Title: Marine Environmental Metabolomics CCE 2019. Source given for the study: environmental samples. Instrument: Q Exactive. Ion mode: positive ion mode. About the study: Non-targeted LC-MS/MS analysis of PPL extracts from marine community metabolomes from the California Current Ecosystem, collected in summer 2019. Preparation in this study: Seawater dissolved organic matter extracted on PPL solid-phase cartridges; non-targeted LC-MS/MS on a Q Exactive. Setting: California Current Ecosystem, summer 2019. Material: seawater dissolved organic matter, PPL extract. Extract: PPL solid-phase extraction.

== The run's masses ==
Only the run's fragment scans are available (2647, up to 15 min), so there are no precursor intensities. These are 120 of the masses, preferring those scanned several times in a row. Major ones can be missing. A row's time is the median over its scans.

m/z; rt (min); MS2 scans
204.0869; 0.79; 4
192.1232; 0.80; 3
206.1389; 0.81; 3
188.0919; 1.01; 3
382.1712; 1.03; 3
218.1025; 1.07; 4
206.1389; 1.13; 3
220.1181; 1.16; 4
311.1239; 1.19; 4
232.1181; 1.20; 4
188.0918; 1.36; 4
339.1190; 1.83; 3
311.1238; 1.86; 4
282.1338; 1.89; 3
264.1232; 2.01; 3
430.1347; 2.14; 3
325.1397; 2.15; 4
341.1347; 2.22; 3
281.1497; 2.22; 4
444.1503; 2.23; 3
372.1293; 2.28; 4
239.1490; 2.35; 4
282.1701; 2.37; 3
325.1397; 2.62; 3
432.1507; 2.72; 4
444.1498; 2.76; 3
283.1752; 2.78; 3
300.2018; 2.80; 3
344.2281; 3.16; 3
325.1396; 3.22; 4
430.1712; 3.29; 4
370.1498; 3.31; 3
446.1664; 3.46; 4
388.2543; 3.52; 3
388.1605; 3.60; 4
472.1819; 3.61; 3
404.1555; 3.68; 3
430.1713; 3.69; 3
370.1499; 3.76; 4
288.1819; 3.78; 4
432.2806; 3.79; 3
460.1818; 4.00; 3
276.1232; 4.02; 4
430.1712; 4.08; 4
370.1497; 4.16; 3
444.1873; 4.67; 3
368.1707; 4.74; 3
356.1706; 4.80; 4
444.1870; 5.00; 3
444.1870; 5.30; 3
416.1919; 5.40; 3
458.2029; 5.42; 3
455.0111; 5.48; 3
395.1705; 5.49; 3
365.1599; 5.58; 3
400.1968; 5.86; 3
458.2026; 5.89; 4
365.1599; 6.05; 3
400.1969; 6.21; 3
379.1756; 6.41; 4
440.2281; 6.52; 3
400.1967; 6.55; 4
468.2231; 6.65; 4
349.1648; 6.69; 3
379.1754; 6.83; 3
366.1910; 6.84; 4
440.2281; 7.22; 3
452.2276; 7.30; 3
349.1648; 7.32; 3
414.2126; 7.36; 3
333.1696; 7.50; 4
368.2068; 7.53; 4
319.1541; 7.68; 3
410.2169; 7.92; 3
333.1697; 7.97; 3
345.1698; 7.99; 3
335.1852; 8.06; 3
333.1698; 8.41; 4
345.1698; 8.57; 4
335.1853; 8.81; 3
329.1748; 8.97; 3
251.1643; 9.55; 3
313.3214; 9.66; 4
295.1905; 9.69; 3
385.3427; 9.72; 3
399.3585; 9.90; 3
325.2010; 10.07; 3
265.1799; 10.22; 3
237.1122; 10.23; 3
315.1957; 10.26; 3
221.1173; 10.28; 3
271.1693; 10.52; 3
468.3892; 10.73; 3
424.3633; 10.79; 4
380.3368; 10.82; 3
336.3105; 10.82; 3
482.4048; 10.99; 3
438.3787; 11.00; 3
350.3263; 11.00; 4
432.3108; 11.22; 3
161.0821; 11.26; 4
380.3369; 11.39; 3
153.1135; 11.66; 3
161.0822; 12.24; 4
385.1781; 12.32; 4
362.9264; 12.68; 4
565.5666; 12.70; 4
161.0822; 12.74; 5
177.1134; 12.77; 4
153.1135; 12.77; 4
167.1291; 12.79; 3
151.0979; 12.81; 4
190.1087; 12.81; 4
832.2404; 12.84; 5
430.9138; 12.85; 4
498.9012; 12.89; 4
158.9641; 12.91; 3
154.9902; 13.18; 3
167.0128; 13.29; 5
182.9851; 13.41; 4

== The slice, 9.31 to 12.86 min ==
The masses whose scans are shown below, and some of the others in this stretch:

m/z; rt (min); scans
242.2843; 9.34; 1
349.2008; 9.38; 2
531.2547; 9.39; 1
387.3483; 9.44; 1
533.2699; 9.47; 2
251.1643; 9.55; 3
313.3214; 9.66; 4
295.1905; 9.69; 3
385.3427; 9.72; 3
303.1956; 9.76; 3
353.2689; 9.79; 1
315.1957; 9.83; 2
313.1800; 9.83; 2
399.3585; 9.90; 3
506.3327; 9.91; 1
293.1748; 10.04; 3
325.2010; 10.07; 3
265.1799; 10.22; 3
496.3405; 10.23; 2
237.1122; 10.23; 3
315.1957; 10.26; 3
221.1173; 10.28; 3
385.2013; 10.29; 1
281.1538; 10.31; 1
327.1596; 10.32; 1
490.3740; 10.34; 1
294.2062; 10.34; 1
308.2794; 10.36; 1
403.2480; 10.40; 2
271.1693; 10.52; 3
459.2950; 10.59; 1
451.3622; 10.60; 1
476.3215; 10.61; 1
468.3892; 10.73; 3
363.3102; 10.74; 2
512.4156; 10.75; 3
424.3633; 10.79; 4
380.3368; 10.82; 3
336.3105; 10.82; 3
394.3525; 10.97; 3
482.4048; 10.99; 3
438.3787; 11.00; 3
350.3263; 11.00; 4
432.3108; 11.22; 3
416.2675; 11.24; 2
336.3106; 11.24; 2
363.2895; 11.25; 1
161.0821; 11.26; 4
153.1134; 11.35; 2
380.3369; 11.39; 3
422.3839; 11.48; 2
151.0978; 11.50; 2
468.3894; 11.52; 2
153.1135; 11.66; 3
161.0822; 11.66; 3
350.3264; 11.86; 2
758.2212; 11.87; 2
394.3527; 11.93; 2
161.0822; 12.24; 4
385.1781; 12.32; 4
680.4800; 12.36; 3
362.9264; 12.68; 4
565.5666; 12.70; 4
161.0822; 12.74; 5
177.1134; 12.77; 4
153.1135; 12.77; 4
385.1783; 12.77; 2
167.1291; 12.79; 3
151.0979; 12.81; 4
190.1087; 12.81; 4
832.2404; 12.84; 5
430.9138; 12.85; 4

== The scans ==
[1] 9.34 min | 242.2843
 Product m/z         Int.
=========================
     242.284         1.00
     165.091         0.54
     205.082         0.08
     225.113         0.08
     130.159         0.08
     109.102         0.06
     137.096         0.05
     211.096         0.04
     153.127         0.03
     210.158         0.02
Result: Ion formula probably C16H36N+.

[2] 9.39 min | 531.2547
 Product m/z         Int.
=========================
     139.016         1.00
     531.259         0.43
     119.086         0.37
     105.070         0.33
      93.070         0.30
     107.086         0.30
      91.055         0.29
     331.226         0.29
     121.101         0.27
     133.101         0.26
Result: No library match. Formula: undetermined. By mass alone: 121.101 C9H13+, 119.086 C9H11+, 107.086 C8H11+, 105.070 C8H9+, 93.070 C7H9+, 91.055 C7H7+.

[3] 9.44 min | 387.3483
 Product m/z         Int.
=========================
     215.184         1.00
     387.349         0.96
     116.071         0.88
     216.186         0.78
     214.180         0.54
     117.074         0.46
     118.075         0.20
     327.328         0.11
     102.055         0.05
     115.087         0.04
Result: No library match. Formula: undetermined. Losses from the precursor: C2H4O2 to 327.328. By mass alone: 116.071 C5H10NO2+, 102.055 C4H8NO2+.

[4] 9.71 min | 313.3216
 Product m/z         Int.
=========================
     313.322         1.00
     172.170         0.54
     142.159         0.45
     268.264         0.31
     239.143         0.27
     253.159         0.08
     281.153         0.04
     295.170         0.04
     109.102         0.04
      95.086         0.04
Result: [M+H]+ of C19H40N2O; a weak lead is N-[3-(dimethylamino)propyl]tetradecanamide, CCCCCCCCCCCCCC(=O)NCCCN(C)C or something close to it. This scan alone may not settle the call.
Fragment ions:
- 95.086 C7H11+
- 109.102 C8H13+
- 142.159 C9H20N+ (C10H21NO lost)
- 172.170 C10H22NO+ (C9H19N lost)
- 268.264 C17H34NO+ (C2H7N lost)
- 313.322 C19H41N2O+ (precursor)

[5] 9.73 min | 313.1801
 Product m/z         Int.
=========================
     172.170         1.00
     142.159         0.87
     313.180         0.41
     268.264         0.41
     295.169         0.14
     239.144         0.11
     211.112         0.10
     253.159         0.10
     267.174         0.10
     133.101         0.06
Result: Ion formula probably C20H25O3+.

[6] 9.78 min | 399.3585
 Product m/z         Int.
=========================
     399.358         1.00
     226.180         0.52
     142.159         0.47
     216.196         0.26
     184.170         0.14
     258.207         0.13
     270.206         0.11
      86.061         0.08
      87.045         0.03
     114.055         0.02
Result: Ion C23H47N2O3+, likely [M+H]+ of C23H46N2O3; structure open.
Fragment ions:
- 86.061 C4H8NO+
- 87.045 C4H7O2+
- 142.159 C9H20N+
- 184.170 C11H22NO+
- 216.196 C12H26NO2+ (C11H21NO lost)
- 226.180 C13H24NO2+ (C10H23NO lost)
- 258.207 C14H28NO3+ (C9H19N lost)
- 399.358 C23H47N2O3+ (precursor)

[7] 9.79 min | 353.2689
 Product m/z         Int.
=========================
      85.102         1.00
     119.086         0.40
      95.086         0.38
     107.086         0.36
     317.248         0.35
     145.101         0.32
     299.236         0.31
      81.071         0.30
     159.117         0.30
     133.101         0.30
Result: Ion C21H37O4+, likely [M+H]+ of C21H36O4; structure open.
Fragment ions:
- 81.071 C6H9+
- 85.102 C6H13+
- 95.086 C7H11+
- 107.086 C8H11+
- 119.086 C9H11+
- 159.117 C12H15+
- 317.248 C21H33O2+ (2 H2O lost)

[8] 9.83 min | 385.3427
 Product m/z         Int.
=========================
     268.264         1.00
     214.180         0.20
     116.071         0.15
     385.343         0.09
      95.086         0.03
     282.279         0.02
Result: [M]+ of C22H45N2O3; a weak lead is CCCCCCCCCCCCCC(=O)NCCC[N+](C)(C)CC(=O)OC or something close to it. Likely class: Carboxylic acids and derivatives.
Chance of each structure for C22H45N2O3 [M]+:
- CCCCCCCCCCCCCC(=O)NCCC[N+](C)(C)CC(=O)OC, p=39%
- not listed, p=61%
Fragment ions:
- 116.071 C5H10NO2+
- 214.180 C12H24NO2+ (C10H21NO lost)
- 268.264 C17H34NO+ (C5H11NO2 lost)
- 385.343 C22H45N2O3+ (precursor)

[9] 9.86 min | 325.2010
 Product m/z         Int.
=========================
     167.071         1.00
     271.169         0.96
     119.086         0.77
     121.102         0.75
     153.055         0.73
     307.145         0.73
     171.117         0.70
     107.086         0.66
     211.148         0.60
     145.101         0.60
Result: Ion C18H29O5+, likely [M+H]+ of C18H28O5; structure open.
Fragment ions:
- 107.086 C8H11+
- 119.086 C9H11+
- 121.102 C9H13+
- 153.055 C8H9O3+ (C10H20O2 lost)
- 167.071 C9H11O3+ (C9H18O2 lost)
- 171.117 C13H15+
- 271.169 C18H23O2+ (3 H2O lost)

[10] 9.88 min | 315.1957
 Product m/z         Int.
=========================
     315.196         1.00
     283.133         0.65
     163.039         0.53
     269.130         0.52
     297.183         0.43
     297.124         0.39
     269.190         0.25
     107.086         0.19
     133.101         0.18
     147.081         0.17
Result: The ion is C20H27O3+.
Fragment ions:
- 107.086 C8H11+
- 147.081 C10H11O+ (C10H16O2 lost)
- 163.039 C9H7O3+ (C11H20 lost)
- 315.196 C20H27O3+ (precursor)

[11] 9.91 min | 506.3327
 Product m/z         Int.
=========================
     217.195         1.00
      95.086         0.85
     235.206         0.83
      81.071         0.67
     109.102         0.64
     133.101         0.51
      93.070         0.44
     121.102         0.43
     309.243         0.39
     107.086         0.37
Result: Ion C25H48NO9+, likely [M+NH4]+ of C25H44O9; structure open.
Fragment ions:
- 81.071 C6H9+
- 93.070 C7H9+
- 95.086 C7H11+
- 107.086 C8H11+
- 109.102 C8H13+
- 121.102 C9H13+
- 217.195 C16H25+
- 235.206 C16H27O+
- 309.243 C19H33O3+ (C6H15NO6 lost)

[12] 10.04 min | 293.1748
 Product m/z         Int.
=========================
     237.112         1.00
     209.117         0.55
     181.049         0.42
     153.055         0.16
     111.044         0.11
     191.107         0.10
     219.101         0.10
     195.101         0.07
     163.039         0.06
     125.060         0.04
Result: Ion C17H25O4+, likely [M+H]+ of C17H24O4; structure open.
Fragment ions:
- 111.044 C6H7O2+ (C11H18O2 lost)
- 153.055 C8H9O3+ (C9H16O lost)
- 163.039 C9H7O3+ (C8H18O lost)
- 181.049 C9H9O4+ (C8H16 lost)
- 191.107 C12H15O2+ (C5H10O2 lost)
- 195.101 C11H15O3+ (C6H10O lost)
- 209.117 C12H17O3+ (C5H8O lost)
- 219.101 C13H15O3+ (C4H10O lost)

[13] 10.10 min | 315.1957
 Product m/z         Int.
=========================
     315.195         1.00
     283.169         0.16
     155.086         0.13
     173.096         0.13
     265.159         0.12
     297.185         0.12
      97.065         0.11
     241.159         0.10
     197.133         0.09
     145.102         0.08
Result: The ion is C20H27O3+.
Fragment ions:
- 97.065 C6H9O+
- 155.086 C12H11+ (C8H16O3 lost)
- 173.096 C12H13O+ (C8H14O2 lost)
- 197.133 C15H17+ (C5H10O3 lost)
- 241.159 C17H21O+ (C3H6O2 lost)
- 265.159 C19H21O+
- 315.195 C20H27O3+ (precursor)

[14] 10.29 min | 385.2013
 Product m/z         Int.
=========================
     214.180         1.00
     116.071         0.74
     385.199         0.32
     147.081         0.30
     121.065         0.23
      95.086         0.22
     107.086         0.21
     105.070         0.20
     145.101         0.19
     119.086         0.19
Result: Ion formula probably C23H29O5+.
Fragment ions:
- 95.086 C7H11+
- 105.070 C8H9+
- 107.086 C8H11+
- 119.086 C9H11+
- 121.065 C8H9O+
- 147.081 C10H11O+
- 385.199 C23H29O5+ (precursor)

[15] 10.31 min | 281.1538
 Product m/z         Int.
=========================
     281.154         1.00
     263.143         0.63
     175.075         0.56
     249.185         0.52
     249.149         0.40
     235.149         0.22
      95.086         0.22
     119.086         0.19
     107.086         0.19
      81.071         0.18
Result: Ion C19H21O2+, likely [M+H]+ of C19H20O2; structure open.
Fragment ions:
- 81.071 C6H9+
- 95.086 C7H11+ (C12H10O2 lost)
- 107.086 C8H11+ (C11H10O2 lost)
- 119.086 C9H11+ (C10H10O2 lost)
- 175.075 C11H11O2+ (C8H10 lost)
- 235.149 C18H19+ (CH2O2 lost)
- 263.143 C19H19O+ (H2O lost)
- 281.154 C19H21O2+ (precursor)

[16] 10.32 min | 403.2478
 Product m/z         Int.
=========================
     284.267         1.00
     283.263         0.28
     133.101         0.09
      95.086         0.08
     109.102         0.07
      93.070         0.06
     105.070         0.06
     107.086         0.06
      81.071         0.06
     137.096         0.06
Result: Ion C24H35O5+, likely [M+H]+ of C24H34O5; structure open. Some main peaks are unassigned, so the spectrum may be mixed.

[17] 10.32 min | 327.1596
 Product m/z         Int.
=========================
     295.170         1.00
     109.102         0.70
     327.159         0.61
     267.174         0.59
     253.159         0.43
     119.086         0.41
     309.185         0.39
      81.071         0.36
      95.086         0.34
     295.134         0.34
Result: The ion is C20H23O4+.
Fragment ions:
- 81.071 C6H9+
- 95.086 C7H11+
- 109.102 C8H13+
- 119.086 C9H11+
- 253.159 C18H21O+ (C2H2O3 lost)
- 295.134 C19H19O3+ (CH4O lost)
- 327.159 C20H23O4+ (precursor)

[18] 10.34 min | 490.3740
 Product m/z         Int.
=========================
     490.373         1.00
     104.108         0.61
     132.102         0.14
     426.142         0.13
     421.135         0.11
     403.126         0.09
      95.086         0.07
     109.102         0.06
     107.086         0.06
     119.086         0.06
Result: [M+H]+ of C26H51NO7; a weak lead is LDGCC 16:0, CCCCCCCCCCCCCCCC(=O)OCC(O)COC(OCC[N+](C)(C)C)C(=O)[O-] or something close to it.
Fragment ions:
- 95.086 C7H11+
- 104.108 C5H14NO+
- 107.086 C8H11+
- 109.102 C8H13+
- 119.086 C9H11+
- 132.102 C6H14NO2+
- 490.373 C26H52NO7+ (precursor)

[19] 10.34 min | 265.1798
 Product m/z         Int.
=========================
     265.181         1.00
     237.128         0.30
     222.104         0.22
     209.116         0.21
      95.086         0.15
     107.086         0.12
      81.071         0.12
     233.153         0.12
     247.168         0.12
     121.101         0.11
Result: The ion is C16H25O3+.
Fragment ions:
- 81.071 C6H9+ (C10H16O3 lost)
- 95.086 C7H11+ (C9H14O3 lost)
- 107.086 C8H11+ (C8H14O3 lost)
- 121.101 C9H13+ (C7H12O3 lost)
- 265.181 C16H25O3+ (precursor)

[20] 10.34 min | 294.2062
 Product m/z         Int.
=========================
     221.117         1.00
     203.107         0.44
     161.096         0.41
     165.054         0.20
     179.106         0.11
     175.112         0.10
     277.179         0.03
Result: The ion is C17H28NO3+.

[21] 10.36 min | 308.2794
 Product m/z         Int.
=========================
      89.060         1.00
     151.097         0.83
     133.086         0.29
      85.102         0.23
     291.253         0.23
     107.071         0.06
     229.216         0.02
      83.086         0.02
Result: [M+NH4]+ of C16H34O4; a weak lead is 2-[2-(2-decoxyethoxy)ethoxy]ethanol, CCCCCCCCCCOCCOCCOCCO or something close to it. Likely class: Organooxygen compounds.
Fragment ions:
- 85.102 C6H13+
- 107.071 C4H11O3+
- 151.097 C6H15O4+ (C10H23N lost)

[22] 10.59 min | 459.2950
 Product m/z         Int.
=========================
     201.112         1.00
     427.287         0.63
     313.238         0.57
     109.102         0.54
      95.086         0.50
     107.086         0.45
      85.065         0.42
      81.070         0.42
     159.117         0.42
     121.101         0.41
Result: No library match. Formula: undetermined. Losses from the precursor: C6H10O4 to 313.238. By mass alone: 159.117 C12H15+, 121.101 C9H13+, 109.102 C8H13+, 107.086 C8H11+, 95.086 C7H11+, 85.065 C5H9O+, 81.070 C6H9+.

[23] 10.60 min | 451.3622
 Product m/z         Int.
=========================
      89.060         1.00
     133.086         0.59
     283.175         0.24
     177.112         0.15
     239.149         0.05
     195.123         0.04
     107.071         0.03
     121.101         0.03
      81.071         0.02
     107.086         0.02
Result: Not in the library, but it fragments like Laureth-5 (CCCCCCCCCCCCOCCOCCOCCOCCOCCO) offset by +44.0262 = +C2H4O. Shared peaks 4, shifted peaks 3. Formula C24H50O7, [M+H]+. The formula is firmer than the structure.
Fragment ions:
- 195.123 C8H19O5+
- 283.175 C12H27O7+ (C12H24 lost)

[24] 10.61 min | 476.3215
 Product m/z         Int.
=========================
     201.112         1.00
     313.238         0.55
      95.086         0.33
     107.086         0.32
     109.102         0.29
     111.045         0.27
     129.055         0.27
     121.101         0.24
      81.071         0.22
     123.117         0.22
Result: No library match. Formula: undetermined. By mass alone: 129.055 C6H9O3+, 123.117 C9H15+, 121.101 C9H13+, 111.045 C6H7O2+, 109.102 C8H13+, 107.086 C8H11+, 95.086 C7H11+, 81.071 C6H9+.

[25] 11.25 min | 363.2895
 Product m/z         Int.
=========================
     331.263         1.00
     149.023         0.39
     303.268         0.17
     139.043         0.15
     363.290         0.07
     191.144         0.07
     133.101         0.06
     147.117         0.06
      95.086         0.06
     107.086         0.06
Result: Ion C23H39O3+, likely [M+H]+ of C23H38O3; structure open.

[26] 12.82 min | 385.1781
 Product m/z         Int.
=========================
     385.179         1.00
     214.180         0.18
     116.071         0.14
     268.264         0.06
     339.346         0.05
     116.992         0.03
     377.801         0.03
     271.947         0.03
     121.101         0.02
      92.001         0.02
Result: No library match. Formula: undetermined. By mass alone: 121.101 C9H13+, 116.071 C5H10NO2+.

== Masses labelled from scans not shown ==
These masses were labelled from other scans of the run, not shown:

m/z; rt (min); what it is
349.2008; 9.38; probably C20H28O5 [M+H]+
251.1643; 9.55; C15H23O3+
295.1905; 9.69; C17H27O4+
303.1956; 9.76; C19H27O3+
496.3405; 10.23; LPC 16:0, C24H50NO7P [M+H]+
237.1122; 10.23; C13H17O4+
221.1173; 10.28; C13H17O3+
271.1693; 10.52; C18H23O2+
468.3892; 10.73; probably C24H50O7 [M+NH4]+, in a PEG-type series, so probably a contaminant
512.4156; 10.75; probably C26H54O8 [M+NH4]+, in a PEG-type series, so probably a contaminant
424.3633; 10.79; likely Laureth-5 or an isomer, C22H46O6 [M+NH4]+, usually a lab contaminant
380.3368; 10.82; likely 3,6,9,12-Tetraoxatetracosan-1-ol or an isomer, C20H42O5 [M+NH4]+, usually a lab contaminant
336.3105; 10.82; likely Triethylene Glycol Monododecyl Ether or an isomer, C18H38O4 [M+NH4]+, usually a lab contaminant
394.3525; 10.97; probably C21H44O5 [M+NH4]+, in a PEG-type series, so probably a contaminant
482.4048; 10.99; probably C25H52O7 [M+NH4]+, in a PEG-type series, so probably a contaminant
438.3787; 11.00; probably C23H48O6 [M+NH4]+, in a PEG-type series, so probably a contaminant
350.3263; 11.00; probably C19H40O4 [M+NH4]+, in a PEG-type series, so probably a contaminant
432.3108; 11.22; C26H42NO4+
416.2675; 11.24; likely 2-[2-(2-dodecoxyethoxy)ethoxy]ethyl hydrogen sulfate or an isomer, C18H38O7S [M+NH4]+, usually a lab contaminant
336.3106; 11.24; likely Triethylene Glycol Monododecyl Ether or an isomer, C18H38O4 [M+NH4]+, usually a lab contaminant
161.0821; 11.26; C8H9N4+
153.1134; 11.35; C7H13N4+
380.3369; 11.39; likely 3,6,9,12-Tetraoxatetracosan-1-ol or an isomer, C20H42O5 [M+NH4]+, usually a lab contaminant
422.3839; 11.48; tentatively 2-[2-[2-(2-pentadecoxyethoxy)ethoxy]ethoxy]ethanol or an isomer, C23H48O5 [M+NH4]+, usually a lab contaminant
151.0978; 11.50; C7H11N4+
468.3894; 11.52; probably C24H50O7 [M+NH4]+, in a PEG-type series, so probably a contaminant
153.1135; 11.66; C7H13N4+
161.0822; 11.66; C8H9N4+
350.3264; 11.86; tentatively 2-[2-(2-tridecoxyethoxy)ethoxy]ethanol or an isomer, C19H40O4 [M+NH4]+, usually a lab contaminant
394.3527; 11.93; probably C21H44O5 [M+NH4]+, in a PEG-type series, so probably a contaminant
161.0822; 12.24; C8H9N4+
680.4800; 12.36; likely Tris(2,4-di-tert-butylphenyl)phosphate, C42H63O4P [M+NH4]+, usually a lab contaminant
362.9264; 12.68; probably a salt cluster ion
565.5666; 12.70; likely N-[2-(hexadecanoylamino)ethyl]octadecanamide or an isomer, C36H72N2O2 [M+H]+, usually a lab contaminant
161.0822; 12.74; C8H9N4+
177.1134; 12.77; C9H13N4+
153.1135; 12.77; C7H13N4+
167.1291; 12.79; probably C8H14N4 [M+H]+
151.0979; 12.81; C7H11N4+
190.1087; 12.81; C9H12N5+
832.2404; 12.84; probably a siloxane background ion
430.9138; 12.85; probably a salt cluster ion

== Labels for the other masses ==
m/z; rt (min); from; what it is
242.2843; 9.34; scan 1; tentatively C16H36N+
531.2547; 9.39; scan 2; unlabelled
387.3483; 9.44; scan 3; unlabelled
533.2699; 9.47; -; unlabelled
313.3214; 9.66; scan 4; tentatively N-[3-(dimethylamino)propyl]tetradecanamide or an isomer, C19H40N2O [M+H]+, usually a lab contaminant
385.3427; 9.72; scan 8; tentatively CCCCCCCCCCCCCC(=O)NCCC[N+](C)(C)CC(=O)OC or an isomer, C22H45N2O3 [M]+
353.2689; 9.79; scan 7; probably C21H36O4 [M+H]+
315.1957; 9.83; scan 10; C20H27O3+
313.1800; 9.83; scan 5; tentatively C20H25O3+
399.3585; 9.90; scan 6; probably C23H46N2O3 [M+H]+
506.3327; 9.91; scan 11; probably C25H44O9 [M+NH4]+
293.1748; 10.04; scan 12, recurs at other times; probably C17H24O4 [M+H]+ (perhaps background, or a peak's tail)
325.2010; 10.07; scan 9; probably C18H28O5 [M+H]+
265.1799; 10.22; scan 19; C16H25O3+
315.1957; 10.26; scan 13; C20H27O3+
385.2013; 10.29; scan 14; tentatively C23H29O5+
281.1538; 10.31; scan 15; probably C19H20O2 [M+H]+
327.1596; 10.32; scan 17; C20H23O4+
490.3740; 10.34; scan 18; tentatively LDGCC 16:0 or an isomer, C26H51NO7 [M+H]+
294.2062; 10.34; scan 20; probably C17H28NO3+
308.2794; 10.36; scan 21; tentatively 2-[2-(2-decoxyethoxy)ethoxy]ethanol or an isomer, C16H34O4 [M+NH4]+, usually a lab contaminant
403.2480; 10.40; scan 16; probably C24H34O5 [M+H]+ (the spectrum may be mixed)
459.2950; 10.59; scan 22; unlabelled
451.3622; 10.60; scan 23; probably C24H50O7 [M+H]+
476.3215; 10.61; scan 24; unlabelled
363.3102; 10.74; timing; probably [M+H]+ of the molecule that gives 380.3368 (likely 3,6,9,12-Tetraoxatetracosan-1-ol or an isomer), usually a lab contaminant
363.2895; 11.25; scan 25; probably C23H38O3 [M+H]+
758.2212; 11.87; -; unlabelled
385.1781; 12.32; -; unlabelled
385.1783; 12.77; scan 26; unlabelled

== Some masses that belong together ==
- At 10.82 min, 2 masses probably come from one molecule, likely 3,6,9,12-Tetraoxatetracosan-1-ol or an isomer (C20H42O5), usually a lab contaminant: 380.3368 [M+NH4]+ and 363.3102 [M+H]+.